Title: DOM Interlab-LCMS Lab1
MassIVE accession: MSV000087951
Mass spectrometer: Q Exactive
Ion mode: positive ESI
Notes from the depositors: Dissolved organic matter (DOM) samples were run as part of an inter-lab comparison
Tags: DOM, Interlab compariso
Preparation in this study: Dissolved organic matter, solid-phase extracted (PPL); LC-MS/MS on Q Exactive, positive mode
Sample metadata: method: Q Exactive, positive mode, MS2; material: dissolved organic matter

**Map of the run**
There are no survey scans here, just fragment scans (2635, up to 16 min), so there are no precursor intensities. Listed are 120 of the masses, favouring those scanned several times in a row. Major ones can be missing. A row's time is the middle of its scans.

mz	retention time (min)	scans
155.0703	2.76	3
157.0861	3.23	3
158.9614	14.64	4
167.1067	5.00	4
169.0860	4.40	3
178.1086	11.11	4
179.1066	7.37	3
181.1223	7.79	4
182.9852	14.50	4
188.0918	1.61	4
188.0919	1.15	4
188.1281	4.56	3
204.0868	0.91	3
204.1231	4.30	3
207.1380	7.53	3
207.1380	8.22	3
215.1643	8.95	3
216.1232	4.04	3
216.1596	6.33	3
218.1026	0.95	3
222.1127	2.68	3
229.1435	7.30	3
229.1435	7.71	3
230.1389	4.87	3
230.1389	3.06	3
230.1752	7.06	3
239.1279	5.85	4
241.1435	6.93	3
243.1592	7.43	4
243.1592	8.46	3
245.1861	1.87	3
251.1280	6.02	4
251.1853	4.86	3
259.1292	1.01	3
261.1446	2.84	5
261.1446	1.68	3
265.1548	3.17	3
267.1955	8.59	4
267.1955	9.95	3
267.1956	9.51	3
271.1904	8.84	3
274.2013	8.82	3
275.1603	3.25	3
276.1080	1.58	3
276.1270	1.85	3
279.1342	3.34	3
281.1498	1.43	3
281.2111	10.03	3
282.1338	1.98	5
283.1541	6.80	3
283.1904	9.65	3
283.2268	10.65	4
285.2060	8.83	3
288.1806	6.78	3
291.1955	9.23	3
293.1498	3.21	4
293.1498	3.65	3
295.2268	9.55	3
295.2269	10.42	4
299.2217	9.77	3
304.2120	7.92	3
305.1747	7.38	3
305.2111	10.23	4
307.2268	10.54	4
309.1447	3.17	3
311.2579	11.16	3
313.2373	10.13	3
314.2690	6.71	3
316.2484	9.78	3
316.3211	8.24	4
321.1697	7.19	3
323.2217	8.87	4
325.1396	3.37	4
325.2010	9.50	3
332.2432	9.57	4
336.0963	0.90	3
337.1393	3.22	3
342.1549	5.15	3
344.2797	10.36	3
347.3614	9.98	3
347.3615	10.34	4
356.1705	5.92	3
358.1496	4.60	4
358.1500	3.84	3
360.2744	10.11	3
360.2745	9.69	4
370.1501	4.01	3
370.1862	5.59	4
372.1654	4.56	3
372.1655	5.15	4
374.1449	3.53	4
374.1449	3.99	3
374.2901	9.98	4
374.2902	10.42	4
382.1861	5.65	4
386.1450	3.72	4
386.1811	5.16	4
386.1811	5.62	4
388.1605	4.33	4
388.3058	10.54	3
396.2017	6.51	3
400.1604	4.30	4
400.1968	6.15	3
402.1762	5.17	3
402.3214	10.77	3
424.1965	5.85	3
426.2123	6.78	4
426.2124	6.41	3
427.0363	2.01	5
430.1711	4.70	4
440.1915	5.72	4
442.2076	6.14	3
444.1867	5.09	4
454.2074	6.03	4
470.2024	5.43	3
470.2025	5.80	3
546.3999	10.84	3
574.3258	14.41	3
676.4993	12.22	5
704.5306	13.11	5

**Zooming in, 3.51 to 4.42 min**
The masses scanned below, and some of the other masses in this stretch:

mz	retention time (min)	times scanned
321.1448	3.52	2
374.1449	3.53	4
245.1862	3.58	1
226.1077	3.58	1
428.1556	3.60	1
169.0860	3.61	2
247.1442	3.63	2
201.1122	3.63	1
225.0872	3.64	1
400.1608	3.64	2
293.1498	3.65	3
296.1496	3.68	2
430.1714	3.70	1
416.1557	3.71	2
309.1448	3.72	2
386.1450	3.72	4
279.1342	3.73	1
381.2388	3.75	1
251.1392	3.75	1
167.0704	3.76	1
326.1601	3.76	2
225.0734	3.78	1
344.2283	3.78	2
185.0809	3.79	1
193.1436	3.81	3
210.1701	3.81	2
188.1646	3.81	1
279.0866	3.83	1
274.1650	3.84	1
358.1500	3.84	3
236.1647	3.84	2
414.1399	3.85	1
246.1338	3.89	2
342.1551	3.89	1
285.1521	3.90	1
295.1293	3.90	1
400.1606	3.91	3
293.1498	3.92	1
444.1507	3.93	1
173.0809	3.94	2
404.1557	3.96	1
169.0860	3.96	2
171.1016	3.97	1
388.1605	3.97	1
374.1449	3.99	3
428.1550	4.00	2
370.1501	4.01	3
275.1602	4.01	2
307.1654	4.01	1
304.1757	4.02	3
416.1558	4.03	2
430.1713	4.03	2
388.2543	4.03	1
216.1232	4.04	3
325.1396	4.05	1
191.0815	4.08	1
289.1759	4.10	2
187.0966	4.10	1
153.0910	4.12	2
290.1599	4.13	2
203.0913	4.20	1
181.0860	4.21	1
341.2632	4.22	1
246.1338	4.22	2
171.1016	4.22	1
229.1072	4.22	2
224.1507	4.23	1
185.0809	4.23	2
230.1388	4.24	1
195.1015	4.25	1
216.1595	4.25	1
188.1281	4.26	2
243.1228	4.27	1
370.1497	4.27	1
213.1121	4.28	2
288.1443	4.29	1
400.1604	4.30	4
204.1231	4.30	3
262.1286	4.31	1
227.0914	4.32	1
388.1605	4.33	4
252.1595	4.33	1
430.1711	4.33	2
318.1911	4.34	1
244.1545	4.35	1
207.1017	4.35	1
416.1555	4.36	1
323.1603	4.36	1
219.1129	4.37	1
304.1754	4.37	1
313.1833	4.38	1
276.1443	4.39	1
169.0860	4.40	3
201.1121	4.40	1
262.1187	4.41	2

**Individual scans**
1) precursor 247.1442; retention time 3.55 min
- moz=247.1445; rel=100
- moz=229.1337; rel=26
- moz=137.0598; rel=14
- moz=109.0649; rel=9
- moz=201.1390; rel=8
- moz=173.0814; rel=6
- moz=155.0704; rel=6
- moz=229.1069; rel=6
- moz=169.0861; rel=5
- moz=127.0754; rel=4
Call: The ion is C14H19N2O2+. Confidence 0.99.
Annotated peaks:
- 109.0649: C7H9O+
- 127.0754: C7H11O2+
- 137.0598: C8H9O2+
- 201.1390: C13H17N2+
- 229.1337: C14H17N2O+
- 247.1445: C14H19N2O2+ precursor

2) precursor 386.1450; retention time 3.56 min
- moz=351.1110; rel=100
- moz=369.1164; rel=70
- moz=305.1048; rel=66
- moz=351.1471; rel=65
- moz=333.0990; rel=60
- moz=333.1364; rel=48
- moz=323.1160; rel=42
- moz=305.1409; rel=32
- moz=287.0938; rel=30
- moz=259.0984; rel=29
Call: The ion is C17H24NO9+. This scan alone may not settle the call.

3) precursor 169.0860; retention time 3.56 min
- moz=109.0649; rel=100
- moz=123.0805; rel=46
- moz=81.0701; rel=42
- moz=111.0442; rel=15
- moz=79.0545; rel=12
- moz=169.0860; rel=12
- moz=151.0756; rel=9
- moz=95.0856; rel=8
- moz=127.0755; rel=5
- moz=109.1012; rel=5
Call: The ion is C9H13O3+. Confidence 1.00.
Annotated peaks:
- 79.0545: C6H7+
- 81.0701: C6H9+
- 95.0856: C7H11+
- 109.0649: C7H9O+
- 111.0442: C6H7O2+
- 123.0805: C8H11O+
- 127.0755: C7H11O2+
- 151.0756: C9H11O2+
- 169.0860: C9H13O3+ precursor

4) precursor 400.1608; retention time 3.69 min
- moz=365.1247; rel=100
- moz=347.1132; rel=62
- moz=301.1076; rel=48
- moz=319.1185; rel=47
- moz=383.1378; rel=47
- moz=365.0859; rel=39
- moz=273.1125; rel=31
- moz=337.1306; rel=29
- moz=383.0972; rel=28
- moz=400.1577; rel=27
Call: Likely formula C18H22O9 ([M+NH4]+, ion C18H26NO9+). Confidence 0.98.
Annotated peaks:
- 273.1125: C16H17O4+
- 301.1076: C17H17O5+
- 319.1185: C17H19O6+
- 347.1132: C18H19O7+
- 400.1577: C18H26NO9+ precursor

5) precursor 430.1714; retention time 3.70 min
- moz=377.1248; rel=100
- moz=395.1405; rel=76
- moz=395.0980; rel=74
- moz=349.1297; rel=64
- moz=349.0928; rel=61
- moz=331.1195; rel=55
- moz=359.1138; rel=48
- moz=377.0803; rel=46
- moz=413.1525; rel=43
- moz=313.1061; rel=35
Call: Likely formula C19H24O10 ([M+NH4]+, ion C19H28NO10+).

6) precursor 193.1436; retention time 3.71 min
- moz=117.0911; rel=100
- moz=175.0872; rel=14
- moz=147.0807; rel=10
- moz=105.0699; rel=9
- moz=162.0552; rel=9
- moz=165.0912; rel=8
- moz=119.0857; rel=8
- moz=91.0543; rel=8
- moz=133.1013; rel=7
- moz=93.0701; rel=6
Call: Likely formula C9H20O4 ([M+H]+, ion C9H21O4+). Confidence 0.88.
Annotated peaks:
- 91.0543: C7H7+
- 93.0701: C7H9+
- 105.0699: C8H9+
- 117.0911: C6H13O2+

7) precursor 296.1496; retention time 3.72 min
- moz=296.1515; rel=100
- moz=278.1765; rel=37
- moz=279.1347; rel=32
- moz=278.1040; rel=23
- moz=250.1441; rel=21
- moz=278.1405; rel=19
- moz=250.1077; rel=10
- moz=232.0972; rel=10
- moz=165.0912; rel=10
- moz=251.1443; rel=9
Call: Precursor loses CH2O2 to 250.1441, C2H6O to 250.1077. Small ions: 165.0912 C10H13O2+.

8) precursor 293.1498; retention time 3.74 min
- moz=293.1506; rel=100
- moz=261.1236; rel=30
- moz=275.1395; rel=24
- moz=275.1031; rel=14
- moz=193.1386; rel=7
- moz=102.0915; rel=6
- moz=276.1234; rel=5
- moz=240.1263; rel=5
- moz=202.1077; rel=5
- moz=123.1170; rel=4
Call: Likely formula C15H20N2O4 ([M+H]+, ion C15H21N2O4+). Confidence 0.82.
Annotated peaks:
- 102.0915: C5H12NO+
- 123.1170: C9H15+
- 202.1077: C9H16NO4+
- 240.1263: C15H16N2O+•
- 261.1236: C14H17N2O3+
- 275.1395: C15H19N2O3+
- 276.1234: C15H18NO4+
- 293.1506: C15H21N2O4+ precursor

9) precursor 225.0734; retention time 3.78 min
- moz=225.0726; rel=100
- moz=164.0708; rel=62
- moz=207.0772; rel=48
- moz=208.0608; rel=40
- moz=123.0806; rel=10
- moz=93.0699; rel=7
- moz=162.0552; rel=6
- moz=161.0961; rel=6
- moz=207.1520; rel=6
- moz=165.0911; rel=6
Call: The ion is C9H14NaO5+. This ion alone may not settle the call. Some main peaks are unassigned, so the spectrum may be mixed.

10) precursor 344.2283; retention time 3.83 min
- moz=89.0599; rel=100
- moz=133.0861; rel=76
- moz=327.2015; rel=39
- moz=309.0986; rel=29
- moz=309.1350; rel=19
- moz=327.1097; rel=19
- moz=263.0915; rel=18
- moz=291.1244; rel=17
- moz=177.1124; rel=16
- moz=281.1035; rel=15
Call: [M+NH4]+ of C14H30O8; probably heptaethylene glycol, OCCOCCOCCOCCOCCOCCOCCO or a near isomer. Confidence 0.89.
Annotated peaks:
- 89.0599: C4H9O2+
- 133.0861: C6H13O3+
- 177.1124: C8H17O4+
- 327.2015: C14H31O8+
Candidates for C14H30O8 [M+NH4]+, with the chance of each:
- 14% heptaethylene glycol, OCCOCCOCCOCCOCCOCCOCCO
- 86% none of these

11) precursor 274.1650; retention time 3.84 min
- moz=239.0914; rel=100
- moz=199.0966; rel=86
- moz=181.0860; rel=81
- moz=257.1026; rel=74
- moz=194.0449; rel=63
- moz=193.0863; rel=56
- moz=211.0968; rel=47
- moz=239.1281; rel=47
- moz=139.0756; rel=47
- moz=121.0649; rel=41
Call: The ion is C13H24NO5+. Confidence 1.00.
Annotated peaks:
- 121.0649: C8H9O+
- 139.0756: C8H11O2+
- 181.0860: C10H13O3+
- 193.0863: C11H13O3+
- 199.0966: C10H15O4+
- 211.0968: C11H15O4+
- 239.1281: C13H19O4+

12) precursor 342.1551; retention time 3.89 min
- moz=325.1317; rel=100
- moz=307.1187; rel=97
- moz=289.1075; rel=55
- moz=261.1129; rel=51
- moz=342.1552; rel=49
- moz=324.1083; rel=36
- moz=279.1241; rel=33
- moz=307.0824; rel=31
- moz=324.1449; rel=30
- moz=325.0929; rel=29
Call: The ion is C16H24NO7+. Confidence 1.00.
Annotated peaks:
- 261.1129: C15H17O4+
- 289.1075: C16H17O5+
- 307.1187: C16H19O6+
- 324.1449: C16H22NO6+
- 342.1552: C16H24NO7+ precursor

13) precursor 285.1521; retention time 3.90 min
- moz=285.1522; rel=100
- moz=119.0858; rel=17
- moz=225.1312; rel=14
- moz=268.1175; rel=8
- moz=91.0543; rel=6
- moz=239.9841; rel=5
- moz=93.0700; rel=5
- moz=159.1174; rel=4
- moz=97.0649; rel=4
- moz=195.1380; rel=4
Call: Ion formula probably C15H25O3S+. Confidence 0.85.
Annotated peaks:
- 91.0543: C7H7+
- 93.0700: C7H9+
- 97.0649: C6H9O+
- 119.0858: C9H11+
- 159.1174: C12H15+
- 195.1380: C12H19O2+
- 225.1312: C13H21OS+
- 285.1522: C15H25O3S+ precursor

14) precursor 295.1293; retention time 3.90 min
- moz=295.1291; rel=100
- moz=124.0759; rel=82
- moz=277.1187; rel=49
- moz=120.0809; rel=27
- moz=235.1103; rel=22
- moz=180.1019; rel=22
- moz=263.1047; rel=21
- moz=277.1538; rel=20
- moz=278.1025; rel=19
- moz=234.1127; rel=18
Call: Tentatively Aspartame, COC(=O)C(Cc1ccccc1)NC(=O)C(N)CC(=O)O or a related isomer (C14H18N2O5, [M+H]+). Confidence 0.61.
Annotated peaks:
- 120.0809: C8H10N+
- 124.0759: C7H10NO+
- 180.1019: C10H14NO2+
- 234.1127: C13H16NO3+
- 277.1187: C14H17N2O4+
- 278.1025: C14H16NO5+
- 295.1291: C14H19N2O5+ precursor

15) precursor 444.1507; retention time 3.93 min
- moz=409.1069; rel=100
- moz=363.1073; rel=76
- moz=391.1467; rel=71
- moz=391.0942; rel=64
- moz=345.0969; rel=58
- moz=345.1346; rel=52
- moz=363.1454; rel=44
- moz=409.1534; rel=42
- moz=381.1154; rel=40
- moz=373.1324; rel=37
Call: The ion is C19H26NO11+. Confidence 1.00.
Annotated peaks:
- 345.0969: C18H17O7+
- 363.1073: C18H19O8+
- 391.1467: C16H25NO10+•

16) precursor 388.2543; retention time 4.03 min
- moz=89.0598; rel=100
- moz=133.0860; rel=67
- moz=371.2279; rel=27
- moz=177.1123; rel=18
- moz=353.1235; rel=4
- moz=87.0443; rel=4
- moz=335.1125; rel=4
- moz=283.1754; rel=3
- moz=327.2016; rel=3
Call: Likely Octaethylene glycol, OCCOCCOCCOCCOCCOCCOCCOCCO (C16H34O9, [M+NH4]+). Confidence 0.90. Likely class: Organooxygen compounds.
Annotated peaks:
- 87.0443: C4H7O2+
- 89.0598: C4H9O2+ (piece *CCOCCO)
- 133.0860: C6H13O3+ (piece *CCOCCOCCO)
- 177.1123: C8H17O4+ (piece *CCOCCOCCOCCO)
- 371.2279: C16H35O9+
Candidates for C16H34O9 [M+NH4]+, with the chance of each:
- 90% Octaethylene glycol, OCCOCCOCCOCCOCCOCCOCCOCCO
- 10% none of these

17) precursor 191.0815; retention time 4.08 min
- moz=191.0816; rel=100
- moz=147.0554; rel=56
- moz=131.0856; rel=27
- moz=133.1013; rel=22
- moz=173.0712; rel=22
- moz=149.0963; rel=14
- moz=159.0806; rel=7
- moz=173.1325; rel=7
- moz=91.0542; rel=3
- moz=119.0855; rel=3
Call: Ion formula probably C10H11N2O2+. Confidence 0.79.
Annotated peaks:
- 91.0542: C7H7+
- 119.0855: C9H11+
- 147.0554: C8H7N2O+
- 173.0712: C10H9N2O+
- 191.0816: C10H11N2O2+ precursor

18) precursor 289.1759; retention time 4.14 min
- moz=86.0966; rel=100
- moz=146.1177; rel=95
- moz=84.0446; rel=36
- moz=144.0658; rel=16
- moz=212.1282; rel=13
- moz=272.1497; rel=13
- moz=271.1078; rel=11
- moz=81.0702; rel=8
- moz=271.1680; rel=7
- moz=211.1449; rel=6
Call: Likely formula C13H24N2O5 ([M+H]+, ion C13H25N2O5+). Confidence 0.96.
Annotated peaks:
- 81.0702: C6H9+
- 84.0446: C4H6NO+
- 86.0966: C5H12N+
- 144.0658: C6H10NO3+
- 146.1177: C7H16NO2+
- 211.1449: C11H19N2O2+
- 212.1282: C11H18NO3+
- 272.1497: C13H22NO5+
Candidates for C13H24N2O5 [M+H]+, with the chance of each:
- 13% COC(=O)C(N)CCC(=O)NC(CC(C)C)C(=O)OC (in silico)
- 87% none of these

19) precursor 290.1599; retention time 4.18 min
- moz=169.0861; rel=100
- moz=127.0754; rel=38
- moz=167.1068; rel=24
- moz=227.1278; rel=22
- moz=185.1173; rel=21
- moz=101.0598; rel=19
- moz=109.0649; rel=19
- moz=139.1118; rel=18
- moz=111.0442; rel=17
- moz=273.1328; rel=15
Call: The ion is C13H24NO6+. Confidence 0.99.
Annotated peaks:
- 101.0598: C5H9O2+
- 109.0649: C7H9O+
- 111.0442: C6H7O2+
- 127.0754: C7H11O2+
- 139.1118: C9H15O+
- 167.1068: C10H15O2+
- 169.0861: C9H13O3+
- 185.1173: C10H17O3+
- 227.1278: C12H19O4+
- 273.1328: C13H21O6+

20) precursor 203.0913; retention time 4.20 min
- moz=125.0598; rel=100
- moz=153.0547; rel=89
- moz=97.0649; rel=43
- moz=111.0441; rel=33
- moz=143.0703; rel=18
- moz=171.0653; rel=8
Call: Likely formula C9H14O5 ([M+H]+, ion C9H15O5+). Confidence 0.92.
Annotated peaks:
- 97.0649: C6H9O+
- 111.0441: C6H7O2+
- 125.0598: C7H9O2+
- 143.0703: C7H11O3+
- 153.0547: C8H9O3+
- 171.0653: C8H11O4+

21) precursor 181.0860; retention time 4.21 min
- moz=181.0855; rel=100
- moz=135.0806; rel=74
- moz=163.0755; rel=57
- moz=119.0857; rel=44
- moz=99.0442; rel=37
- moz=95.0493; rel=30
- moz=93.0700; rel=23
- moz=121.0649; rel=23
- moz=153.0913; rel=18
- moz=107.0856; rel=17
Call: The ion is C10H13O3+. Possibly formed in the source. Confidence 1.00.
Annotated peaks:
- 93.0700: C7H9+
- 95.0493: C6H7O+
- 99.0442: C5H7O2+
- 107.0856: C8H11+
- 119.0857: C9H11+
- 121.0649: C8H9O+
- 135.0806: C9H11O+
- 153.0913: C9H13O2+
- 163.0755: C10H11O2+
- 181.0855: C10H13O3+ precursor

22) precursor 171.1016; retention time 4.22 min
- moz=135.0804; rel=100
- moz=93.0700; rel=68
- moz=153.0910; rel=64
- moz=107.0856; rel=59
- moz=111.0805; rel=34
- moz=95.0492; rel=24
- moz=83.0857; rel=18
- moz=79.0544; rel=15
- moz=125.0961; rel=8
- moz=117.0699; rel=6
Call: The ion is C9H15O3+. Confidence 1.00.
Annotated peaks:
- 79.0544: C6H7+
- 83.0857: C6H11+
- 93.0700: C7H9+
- 95.0492: C6H7O+
- 107.0856: C8H11+
- 111.0805: C7H11O+
- 117.0699: C9H9+
- 125.0961: C8H13O+
- 135.0804: C9H11O+
- 153.0910: C9H13O2+

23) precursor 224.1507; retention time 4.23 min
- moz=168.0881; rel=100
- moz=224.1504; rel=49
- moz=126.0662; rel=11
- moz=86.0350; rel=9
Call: Likely formula C10H17N5O ([M+H]+, ion C10H18N5O+). Confidence 1.00. Likely class: Triazines.
Annotated peaks:
- 126.0662: C5H8N3O+
- 168.0881: C6H10N5O+
- 224.1504: C10H18N5O+ precursor
Candidates for C10H17N5O [M+H]+, with the chance of each:
- 49% CC(C)(C)Nc1nc(NC2CC2)nc(=O)[nH]1
- 4% C=CCOc1nc(N)nc(NC(C)(C)C)n1 (in silico)
- 47% none of these

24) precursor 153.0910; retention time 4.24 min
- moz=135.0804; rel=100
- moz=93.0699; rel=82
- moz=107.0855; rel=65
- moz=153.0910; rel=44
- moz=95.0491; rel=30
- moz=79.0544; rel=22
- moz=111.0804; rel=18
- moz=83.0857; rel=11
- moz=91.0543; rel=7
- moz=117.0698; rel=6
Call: The ion is C9H13O2+. Possibly formed in the source. Confidence 1.00.
Annotated peaks:
- 79.0544: C6H7+
- 83.0857: C6H11+
- 91.0543: C7H7+
- 93.0699: C7H9+
- 95.0491: C6H7O+
- 107.0855: C8H11+
- 111.0804: C7H11O+
- 117.0698: C9H9+
- 135.0804: C9H11O+
- 153.0910: C9H13O2+ precursor

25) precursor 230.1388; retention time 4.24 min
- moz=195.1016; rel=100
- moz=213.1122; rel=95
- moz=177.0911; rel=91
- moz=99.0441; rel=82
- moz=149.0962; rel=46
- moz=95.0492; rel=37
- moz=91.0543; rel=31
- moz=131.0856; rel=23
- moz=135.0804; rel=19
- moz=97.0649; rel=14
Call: Likely formula C11H16O4 ([M+NH4]+, ion C11H20NO4+). Confidence 0.97. Likely class: Lactones.
Annotated peaks:
- 91.0543: C7H7+
- 95.0492: C6H7O+
- 97.0649: C6H9O+
- 99.0441: C5H7O2+
- 131.0856: C10H11+
- 135.0804: C9H11O+
- 149.0962: C10H13O+
- 177.0911: C11H13O2+
- 195.1016: C11H15O3+
- 213.1122: C11H17O4+
Candidates for C11H16O4 [M+NH4]+, with the chance of each:
- 44% 1-(2-methyl-5-oxooxolan-2-yl)hexane-2,5-dione, CC(=O)CCC(=O)CC1(C)CCC(=O)O1
- 14% 5-(3-oxobutyl)-5-(2-oxopropyl)oxolan-2-one, CC(=O)CCC1(CC(C)=O)CCC(=O)O1
- 5% C=C1CC(C(C)=O)C(C)(CCC(=O)O)O1
- 4% 4-[(2-methyl-5-oxooxolan-2-yl)methyl]pent-4-enoic acid, C=C(CCC(=O)O)CC1(C)CCC(=O)O1
- 33% none of these

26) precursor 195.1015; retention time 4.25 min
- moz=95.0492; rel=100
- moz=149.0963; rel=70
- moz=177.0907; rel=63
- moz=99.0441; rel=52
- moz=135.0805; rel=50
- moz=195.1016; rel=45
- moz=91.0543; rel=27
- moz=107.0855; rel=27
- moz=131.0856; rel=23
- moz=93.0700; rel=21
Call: Comes out with scan 25, and the two masses fit one molecule, C11H16O4, as [M+NH4]+ there and [M+H-H2O]+ here. The ion is then C11H15O3+.
Annotated peaks:
- 91.0543: C7H7+
- 93.0700: C7H9+
- 95.0492: C6H7O+
- 99.0441: C5H7O2+
- 107.0855: C8H11+
- 131.0856: C10H11+
- 135.0805: C9H11O+
- 149.0963: C10H13O+
- 177.0907: C11H13O2+
- 195.1016: C11H15O3+ precursor

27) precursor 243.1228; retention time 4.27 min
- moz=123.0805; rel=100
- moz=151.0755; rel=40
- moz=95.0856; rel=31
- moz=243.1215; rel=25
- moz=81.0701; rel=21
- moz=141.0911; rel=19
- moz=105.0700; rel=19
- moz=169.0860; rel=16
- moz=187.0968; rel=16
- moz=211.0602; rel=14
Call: The ion is C12H19O5+. This ion alone may not settle the call. Confidence 0.90.
Annotated peaks:
- 81.0701: C6H9+
- 95.0856: C7H11+
- 105.0700: C8H9+
- 123.0805: C8H11O+
- 141.0911: C8H13O2+
- 151.0755: C9H11O2+
- 169.0860: C9H13O3+
- 187.0968: C9H15O4+
- 243.1215: C12H19O5+ precursor

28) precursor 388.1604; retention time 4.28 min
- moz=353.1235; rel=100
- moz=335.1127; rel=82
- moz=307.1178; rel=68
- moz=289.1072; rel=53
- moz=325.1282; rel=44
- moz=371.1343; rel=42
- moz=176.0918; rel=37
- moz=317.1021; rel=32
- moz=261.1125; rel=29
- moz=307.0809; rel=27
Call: The ion is C17H26NO9+. Confidence 1.00. Likely class: Prenol lipids.
Annotated peaks:
- 176.0918: C7H14NO4+
- 261.1125: C15H17O4+
- 289.1072: C16H17O5+
- 307.0809: C15H15O7+
- 307.1178: C16H19O6+
- 317.1021: C17H17O6+
- 325.1282: C16H21O7+
- 335.1127: C17H19O7+
- 353.1235: C17H21O8+
- 371.1343: C17H23O9+

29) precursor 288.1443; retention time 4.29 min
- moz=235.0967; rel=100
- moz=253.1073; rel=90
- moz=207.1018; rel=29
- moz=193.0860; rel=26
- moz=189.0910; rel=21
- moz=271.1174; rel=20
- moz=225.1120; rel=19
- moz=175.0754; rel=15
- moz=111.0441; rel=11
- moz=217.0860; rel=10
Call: The ion is C13H22NO6+. Confidence 1.00.
Annotated peaks:
- 111.0441: C6H7O2+
- 175.0754: C11H11O2+
- 189.0910: C12H13O2+
- 193.0860: C11H13O3+
- 207.1018: C12H15O3+
- 217.0860: C13H13O3+
- 225.1120: C12H17O4+
- 235.0967: C13H15O4+
- 253.1073: C13H17O5+
- 271.1174: C13H19O6+

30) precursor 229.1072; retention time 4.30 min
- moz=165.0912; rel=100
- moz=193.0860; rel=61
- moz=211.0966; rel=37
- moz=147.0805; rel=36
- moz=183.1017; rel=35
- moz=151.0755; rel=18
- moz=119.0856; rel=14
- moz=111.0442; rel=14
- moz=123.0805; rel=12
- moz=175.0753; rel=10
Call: Likely formula C11H16O5 ([M+H]+, ion C11H17O5+). Confidence 0.90.
Annotated peaks:
- 111.0442: C6H7O2+
- 119.0856: C9H11+
- 123.0805: C8H11O+
- 147.0805: C10H11O+
- 151.0755: C9H11O2+
- 165.0912: C10H13O2+
- 175.0753: C11H11O2+
- 183.1017: C10H15O3+
- 193.0860: C11H13O3+
- 211.0966: C11H15O4+

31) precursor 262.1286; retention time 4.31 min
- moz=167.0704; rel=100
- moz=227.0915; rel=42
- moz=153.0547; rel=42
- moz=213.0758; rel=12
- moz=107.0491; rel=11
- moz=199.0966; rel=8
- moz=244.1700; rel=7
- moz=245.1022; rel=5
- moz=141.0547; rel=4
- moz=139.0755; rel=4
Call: Likely formula C11H16O6 ([M+NH4]+, ion C11H20NO6+). Confidence 0.99.
Annotated peaks:
- 107.0491: C7H7O+
- 139.0755: C8H11O2+
- 141.0547: C7H9O3+
- 153.0547: C8H9O3+
- 167.0704: C9H11O3+
- 199.0966: C10H15O4+
- 213.0758: C10H13O5+
- 227.0915: C11H15O5+
- 245.1022: C11H17O6+

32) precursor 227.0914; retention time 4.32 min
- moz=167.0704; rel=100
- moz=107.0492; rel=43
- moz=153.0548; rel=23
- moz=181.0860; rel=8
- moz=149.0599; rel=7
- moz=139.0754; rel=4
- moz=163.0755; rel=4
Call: Comes out with scan 31, and the two masses fit one molecule, C11H16O6, as [M+NH4]+ there and [M+H-H2O]+ here. So this ion is probably C11H15O5+.
Annotated peaks:
- 107.0492: C7H7O+
- 149.0599: C9H9O2+
- 153.0548: C8H9O3+
- 167.0704: C9H11O3+
- 181.0860: C10H13O3+

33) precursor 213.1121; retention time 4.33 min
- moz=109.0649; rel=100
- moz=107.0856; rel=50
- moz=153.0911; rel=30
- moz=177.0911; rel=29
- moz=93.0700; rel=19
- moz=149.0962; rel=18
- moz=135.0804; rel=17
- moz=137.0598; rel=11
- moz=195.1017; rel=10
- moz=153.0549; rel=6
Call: Elutes with scan 25, and together they fit one molecule, C11H16O4, as [M+NH4]+ there and [M+H]+ here. So this ion is probably C11H17O4+.
Annotated peaks:
- 93.0700: C7H9+
- 107.0856: C8H11+
- 109.0649: C7H9O+
- 135.0804: C9H11O+
- 137.0598: C8H9O2+
- 149.0962: C10H13O+
- 153.0549: C8H9O3+
- 153.0911: C9H13O2+
- 177.0911: C11H13O2+
- 195.1017: C11H15O3+

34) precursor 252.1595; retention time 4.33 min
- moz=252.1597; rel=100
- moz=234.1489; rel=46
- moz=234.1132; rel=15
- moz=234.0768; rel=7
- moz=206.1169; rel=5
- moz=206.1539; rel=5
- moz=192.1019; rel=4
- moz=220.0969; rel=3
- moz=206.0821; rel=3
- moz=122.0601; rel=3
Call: The ion is C14H22NO3+. Confidence 0.99.
Annotated peaks:
- 122.0601: C7H8NO+
- 192.1019: C11H14NO2+
- 206.1169: C12H16NO2+
- 206.1539: C13H20NO+
- 234.1489: C14H20NO2+
- 252.1597: C14H22NO3+ precursor

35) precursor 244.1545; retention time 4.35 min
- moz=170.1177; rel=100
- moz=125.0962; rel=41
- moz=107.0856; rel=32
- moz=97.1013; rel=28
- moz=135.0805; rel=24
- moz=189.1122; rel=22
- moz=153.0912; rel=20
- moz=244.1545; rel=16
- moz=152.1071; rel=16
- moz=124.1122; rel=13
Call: The ion is C12H22NO4+. Confidence 1.00.
Annotated peaks:
- 97.1013: C7H13+
- 107.0856: C8H11+
- 124.1122: C8H14N+
- 125.0962: C8H13O+
- 135.0805: C9H11O+
- 152.1071: C9H14NO+
- 153.0912: C9H13O2+
- 170.1177: C9H16NO2+
- 189.1122: C9H17O4+
- 244.1545: C12H22NO4+ precursor

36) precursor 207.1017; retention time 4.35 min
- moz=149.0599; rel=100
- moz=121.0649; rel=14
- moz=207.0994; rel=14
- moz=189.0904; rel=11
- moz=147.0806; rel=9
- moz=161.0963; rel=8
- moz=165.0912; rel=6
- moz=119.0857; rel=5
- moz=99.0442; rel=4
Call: The ion is C12H15O3+. Confidence 0.99.
Annotated peaks:
- 99.0442: C5H7O2+
- 119.0857: C9H11+
- 121.0649: C8H9O+
- 147.0806: C10H11O+
- 149.0599: C9H9O2+
- 161.0963: C11H13O+
- 165.0912: C10H13O2+
- 189.0904: C12H13O2+
- 207.0994: C12H15O3+ precursor

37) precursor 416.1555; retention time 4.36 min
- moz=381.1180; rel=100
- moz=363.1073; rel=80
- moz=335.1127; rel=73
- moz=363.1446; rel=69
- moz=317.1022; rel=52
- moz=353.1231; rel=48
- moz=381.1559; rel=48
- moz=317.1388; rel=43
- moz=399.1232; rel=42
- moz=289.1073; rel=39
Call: Likely formula C18H22O10 ([M+NH4]+, ion C18H26NO10+). Confidence 0.98.
Annotated peaks:
- 289.1073: C16H17O5+
- 317.1022: C17H17O6+
- 335.1127: C17H19O7+
- 353.1231: C17H21O8+
- 363.1073: C18H19O8+
- 381.1180: C18H21O9+

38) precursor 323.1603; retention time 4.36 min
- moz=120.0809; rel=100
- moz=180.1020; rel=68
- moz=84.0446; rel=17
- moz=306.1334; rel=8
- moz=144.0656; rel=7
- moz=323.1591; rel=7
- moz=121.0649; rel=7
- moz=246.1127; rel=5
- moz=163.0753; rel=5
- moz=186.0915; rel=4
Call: The ion is C16H23N2O5+. Confidence 1.00. Likely class: Carboxylic acids and derivatives.
Annotated peaks:
- 84.0446: C4H6NO+
- 120.0809: C8H10N+
- 121.0649: C8H9O+
- 144.0656: C6H10NO3+
- 163.0753: C10H11O2+
- 180.1020: C10H14NO2+
- 186.0915: C12H12NO+
- 246.1127: C14H16NO3+
- 306.1334: C16H20NO5+
- 323.1591: C16H23N2O5+ precursor

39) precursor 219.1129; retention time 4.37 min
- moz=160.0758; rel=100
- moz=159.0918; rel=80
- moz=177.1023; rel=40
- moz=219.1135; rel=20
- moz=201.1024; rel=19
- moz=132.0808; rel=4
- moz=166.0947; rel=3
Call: Likely formula C12H14N2O2 ([M+H]+, ion C12H15N2O2+). Confidence 1.00.
Annotated peaks:
- 132.0808: C9H10N+
- 159.0918: C10H11N2+
- 160.0758: C10H10NO+
- 177.1023: C10H13N2O+
- 201.1024: C12H13N2O+
- 219.1135: C12H15N2O2+ precursor
Candidates for C12H14N2O2 [M+H]+, with the chance of each:
- 11% N-Acetylserotonin, CC(=O)NCCc1c[nH]c2ccc(O)cc12
- 3% 3a-acetoxyl-1,2,3,3a,8,8a-hexahydropyrrolo-[2,3-b]indol, CC(=O)OC12CCNC1Nc1ccccc12
- 86% none of these

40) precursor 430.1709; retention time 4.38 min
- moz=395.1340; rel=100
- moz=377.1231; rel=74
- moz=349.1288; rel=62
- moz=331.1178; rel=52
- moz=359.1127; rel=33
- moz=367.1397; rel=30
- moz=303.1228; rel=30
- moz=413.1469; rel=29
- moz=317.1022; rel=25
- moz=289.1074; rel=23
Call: Likely formula C19H24O10 ([M+NH4]+, ion C19H28NO10+). Confidence 0.96.
Annotated peaks:
- 289.1074: C16H17O5+
- 303.1228: C17H19O5+
- 317.1022: C17H17O6+
- 331.1178: C18H19O6+
- 349.1288: C18H21O7+
- 359.1127: C19H19O7+
- 367.1397: C18H23O8+
- 377.1231: C19H21O8+
- 395.1340: C19H23O9+

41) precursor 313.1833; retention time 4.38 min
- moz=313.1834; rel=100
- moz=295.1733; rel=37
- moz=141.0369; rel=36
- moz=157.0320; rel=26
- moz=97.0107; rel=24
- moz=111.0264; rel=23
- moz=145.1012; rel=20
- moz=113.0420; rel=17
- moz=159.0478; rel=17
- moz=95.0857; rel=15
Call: Ion formula probably C17H29O3S+. Confidence 0.85.
Annotated peaks:
- 95.0857: C7H11+
- 97.0107: C5H5S+
- 111.0264: C6H7S+
- 113.0420: C6H9S+
- 141.0369: C7H9OS+
- 145.1012: C11H13+
- 157.0320: C7H9O2S+
- 159.0478: C7H11O2S+
- 295.1733: C17H27O2S+
- 313.1834: C17H29O3S+ precursor

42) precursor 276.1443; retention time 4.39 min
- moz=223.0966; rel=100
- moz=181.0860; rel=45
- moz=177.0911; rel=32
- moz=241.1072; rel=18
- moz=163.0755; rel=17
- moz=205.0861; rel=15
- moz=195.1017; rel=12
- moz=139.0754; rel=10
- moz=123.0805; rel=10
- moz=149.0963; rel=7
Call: The ion is C12H22NO6+. Confidence 1.00.
Annotated peaks:
- 123.0805: C8H11O+
- 139.0754: C8H11O2+
- 149.0963: C10H13O+
- 163.0755: C10H11O2+
- 177.0911: C11H13O2+
- 181.0860: C10H13O3+
- 195.1017: C11H15O3+
- 205.0861: C12H13O3+
- 223.0966: C12H15O4+
- 241.1072: C12H17O5+

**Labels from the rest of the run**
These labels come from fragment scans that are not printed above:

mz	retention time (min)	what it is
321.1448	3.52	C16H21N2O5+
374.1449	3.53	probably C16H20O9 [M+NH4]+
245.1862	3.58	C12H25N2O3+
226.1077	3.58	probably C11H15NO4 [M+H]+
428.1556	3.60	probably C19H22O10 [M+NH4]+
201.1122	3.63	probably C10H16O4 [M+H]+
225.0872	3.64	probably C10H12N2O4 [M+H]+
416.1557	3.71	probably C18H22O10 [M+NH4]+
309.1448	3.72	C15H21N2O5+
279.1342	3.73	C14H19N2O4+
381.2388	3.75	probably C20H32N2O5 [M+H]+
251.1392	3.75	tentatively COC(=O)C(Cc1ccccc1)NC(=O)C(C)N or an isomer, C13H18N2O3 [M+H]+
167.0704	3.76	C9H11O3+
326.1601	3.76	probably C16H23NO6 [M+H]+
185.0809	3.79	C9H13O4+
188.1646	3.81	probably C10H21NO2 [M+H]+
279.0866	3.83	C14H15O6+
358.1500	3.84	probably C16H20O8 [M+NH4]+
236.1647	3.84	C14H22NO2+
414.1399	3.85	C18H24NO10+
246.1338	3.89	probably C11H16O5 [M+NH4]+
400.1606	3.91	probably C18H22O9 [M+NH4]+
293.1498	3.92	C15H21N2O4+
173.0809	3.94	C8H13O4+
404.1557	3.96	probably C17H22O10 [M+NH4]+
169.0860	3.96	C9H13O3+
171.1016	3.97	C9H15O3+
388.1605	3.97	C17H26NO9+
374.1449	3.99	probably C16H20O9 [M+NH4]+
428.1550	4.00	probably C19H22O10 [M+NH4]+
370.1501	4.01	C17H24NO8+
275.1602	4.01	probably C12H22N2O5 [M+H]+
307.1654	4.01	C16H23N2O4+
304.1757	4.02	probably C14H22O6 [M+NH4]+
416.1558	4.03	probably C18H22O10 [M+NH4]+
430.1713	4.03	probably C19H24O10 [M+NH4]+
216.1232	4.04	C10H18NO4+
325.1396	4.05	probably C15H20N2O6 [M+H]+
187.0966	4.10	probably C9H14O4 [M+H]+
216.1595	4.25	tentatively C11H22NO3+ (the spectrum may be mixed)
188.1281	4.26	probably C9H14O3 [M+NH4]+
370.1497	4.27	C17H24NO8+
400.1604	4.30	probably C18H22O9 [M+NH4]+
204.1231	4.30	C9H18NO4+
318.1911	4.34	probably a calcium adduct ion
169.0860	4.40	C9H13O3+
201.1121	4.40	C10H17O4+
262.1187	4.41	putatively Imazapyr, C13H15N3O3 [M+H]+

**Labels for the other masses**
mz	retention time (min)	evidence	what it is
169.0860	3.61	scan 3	C9H13O3+
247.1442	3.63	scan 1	C14H19N2O2+
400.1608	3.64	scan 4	probably C18H22O9 [M+NH4]+
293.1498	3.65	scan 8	probably C15H20N2O4 [M+H]+
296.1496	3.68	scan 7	unknown
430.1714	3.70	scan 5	probably C19H24O10 [M+NH4]+
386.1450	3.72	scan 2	probably C17H24NO9+
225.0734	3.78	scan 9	probably C9H14NaO5+ (the spectrum may be mixed)
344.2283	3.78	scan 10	likely heptaethylene glycol or an isomer, C14H30O8 [M+NH4]+, usually a lab contaminant
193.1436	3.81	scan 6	probably C9H20O4 [M+H]+
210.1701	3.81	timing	probably [M+NH4]+ of the molecule that gives 193.1436 (C9H20O4)
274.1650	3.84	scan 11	C13H24NO5+
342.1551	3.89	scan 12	C16H24NO7+
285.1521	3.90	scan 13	tentatively C15H25O3S+
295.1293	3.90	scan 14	tentatively Aspartame or an isomer, C14H18N2O5 [M+H]+
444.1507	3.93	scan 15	C19H26NO11+
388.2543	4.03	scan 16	likely Octaethylene glycol, C16H34O9 [M+NH4]+, usually a lab contaminant
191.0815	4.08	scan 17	tentatively C10H11N2O2+
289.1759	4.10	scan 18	probably C13H24N2O5 [M+H]+
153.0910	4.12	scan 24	C9H13O2+
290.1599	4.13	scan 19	C13H24NO6+
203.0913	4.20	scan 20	probably C9H14O5 [M+H]+
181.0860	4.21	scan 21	C10H13O3+
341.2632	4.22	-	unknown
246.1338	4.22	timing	probably [M+NH4]+ of the molecule that gives 229.1072 (C11H16O5)
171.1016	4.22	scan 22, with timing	probably [M+H]+ of the molecule that gives 188.1281 (C9H14O3)
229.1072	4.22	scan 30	probably C11H16O5 [M+H]+
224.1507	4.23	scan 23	probably C10H17N5O [M+H]+
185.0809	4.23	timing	probably [M+H-H2O]+ of the molecule that gives 203.0913 (C9H14O5)
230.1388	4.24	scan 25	probably C11H16O4 [M+NH4]+
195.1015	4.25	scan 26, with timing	probably [M+H-H2O]+ of the molecule that gives 230.1388 (C11H16O4)
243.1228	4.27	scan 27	probably C12H19O5+
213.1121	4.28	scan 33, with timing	probably [M+H]+ of the molecule that gives 230.1388 (C11H16O4)
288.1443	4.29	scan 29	C13H22NO6+
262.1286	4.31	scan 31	probably C11H16O6 [M+NH4]+
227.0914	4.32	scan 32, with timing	probably [M+H-H2O]+ of the molecule that gives 262.1286 (C11H16O6)
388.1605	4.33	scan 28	C17H26NO9+
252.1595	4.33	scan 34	C14H22NO3+
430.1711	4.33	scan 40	probably C19H24O10 [M+NH4]+
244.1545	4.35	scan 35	C12H22NO4+
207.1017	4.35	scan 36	C12H15O3+
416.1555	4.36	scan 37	probably C18H22O10 [M+NH4]+
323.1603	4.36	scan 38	C16H23N2O5+
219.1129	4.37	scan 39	probably C12H14N2O2 [M+H]+
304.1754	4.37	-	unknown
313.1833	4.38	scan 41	tentatively C17H29O3S+
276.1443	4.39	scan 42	C12H22NO6+

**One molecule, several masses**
- At 3.81 min, 2 masses probably come from one molecule, C9H20O4: 193.1436 [M+H]+ and 210.1701 [M+NH4]+.
- At 4.20 min, 2 masses probably come from one molecule, C9H14O5: 203.0913 [M+H]+ and 185.0809 [M+H-H2O]+.
- At 4.22 min, 2 masses probably come from one molecule, C11H16O5: 229.1072 [M+H]+ and 246.1338 [M+NH4]+.
- At 4.24 min, 3 masses probably come from one molecule, C11H16O4: 230.1388 [M+NH4]+, 213.1121 [M+H]+ and 195.1015 [M+H-H2O]+.
- At 4.26 min, 2 masses probably come from one molecule, C9H14O3: 188.1281 [M+NH4]+ and 171.1016 [M+H]+.
- At 4.31 min, 2 masses probably come from one molecule, C11H16O6: 262.1286 [M+NH4]+ and 227.0914 [M+H-H2O]+.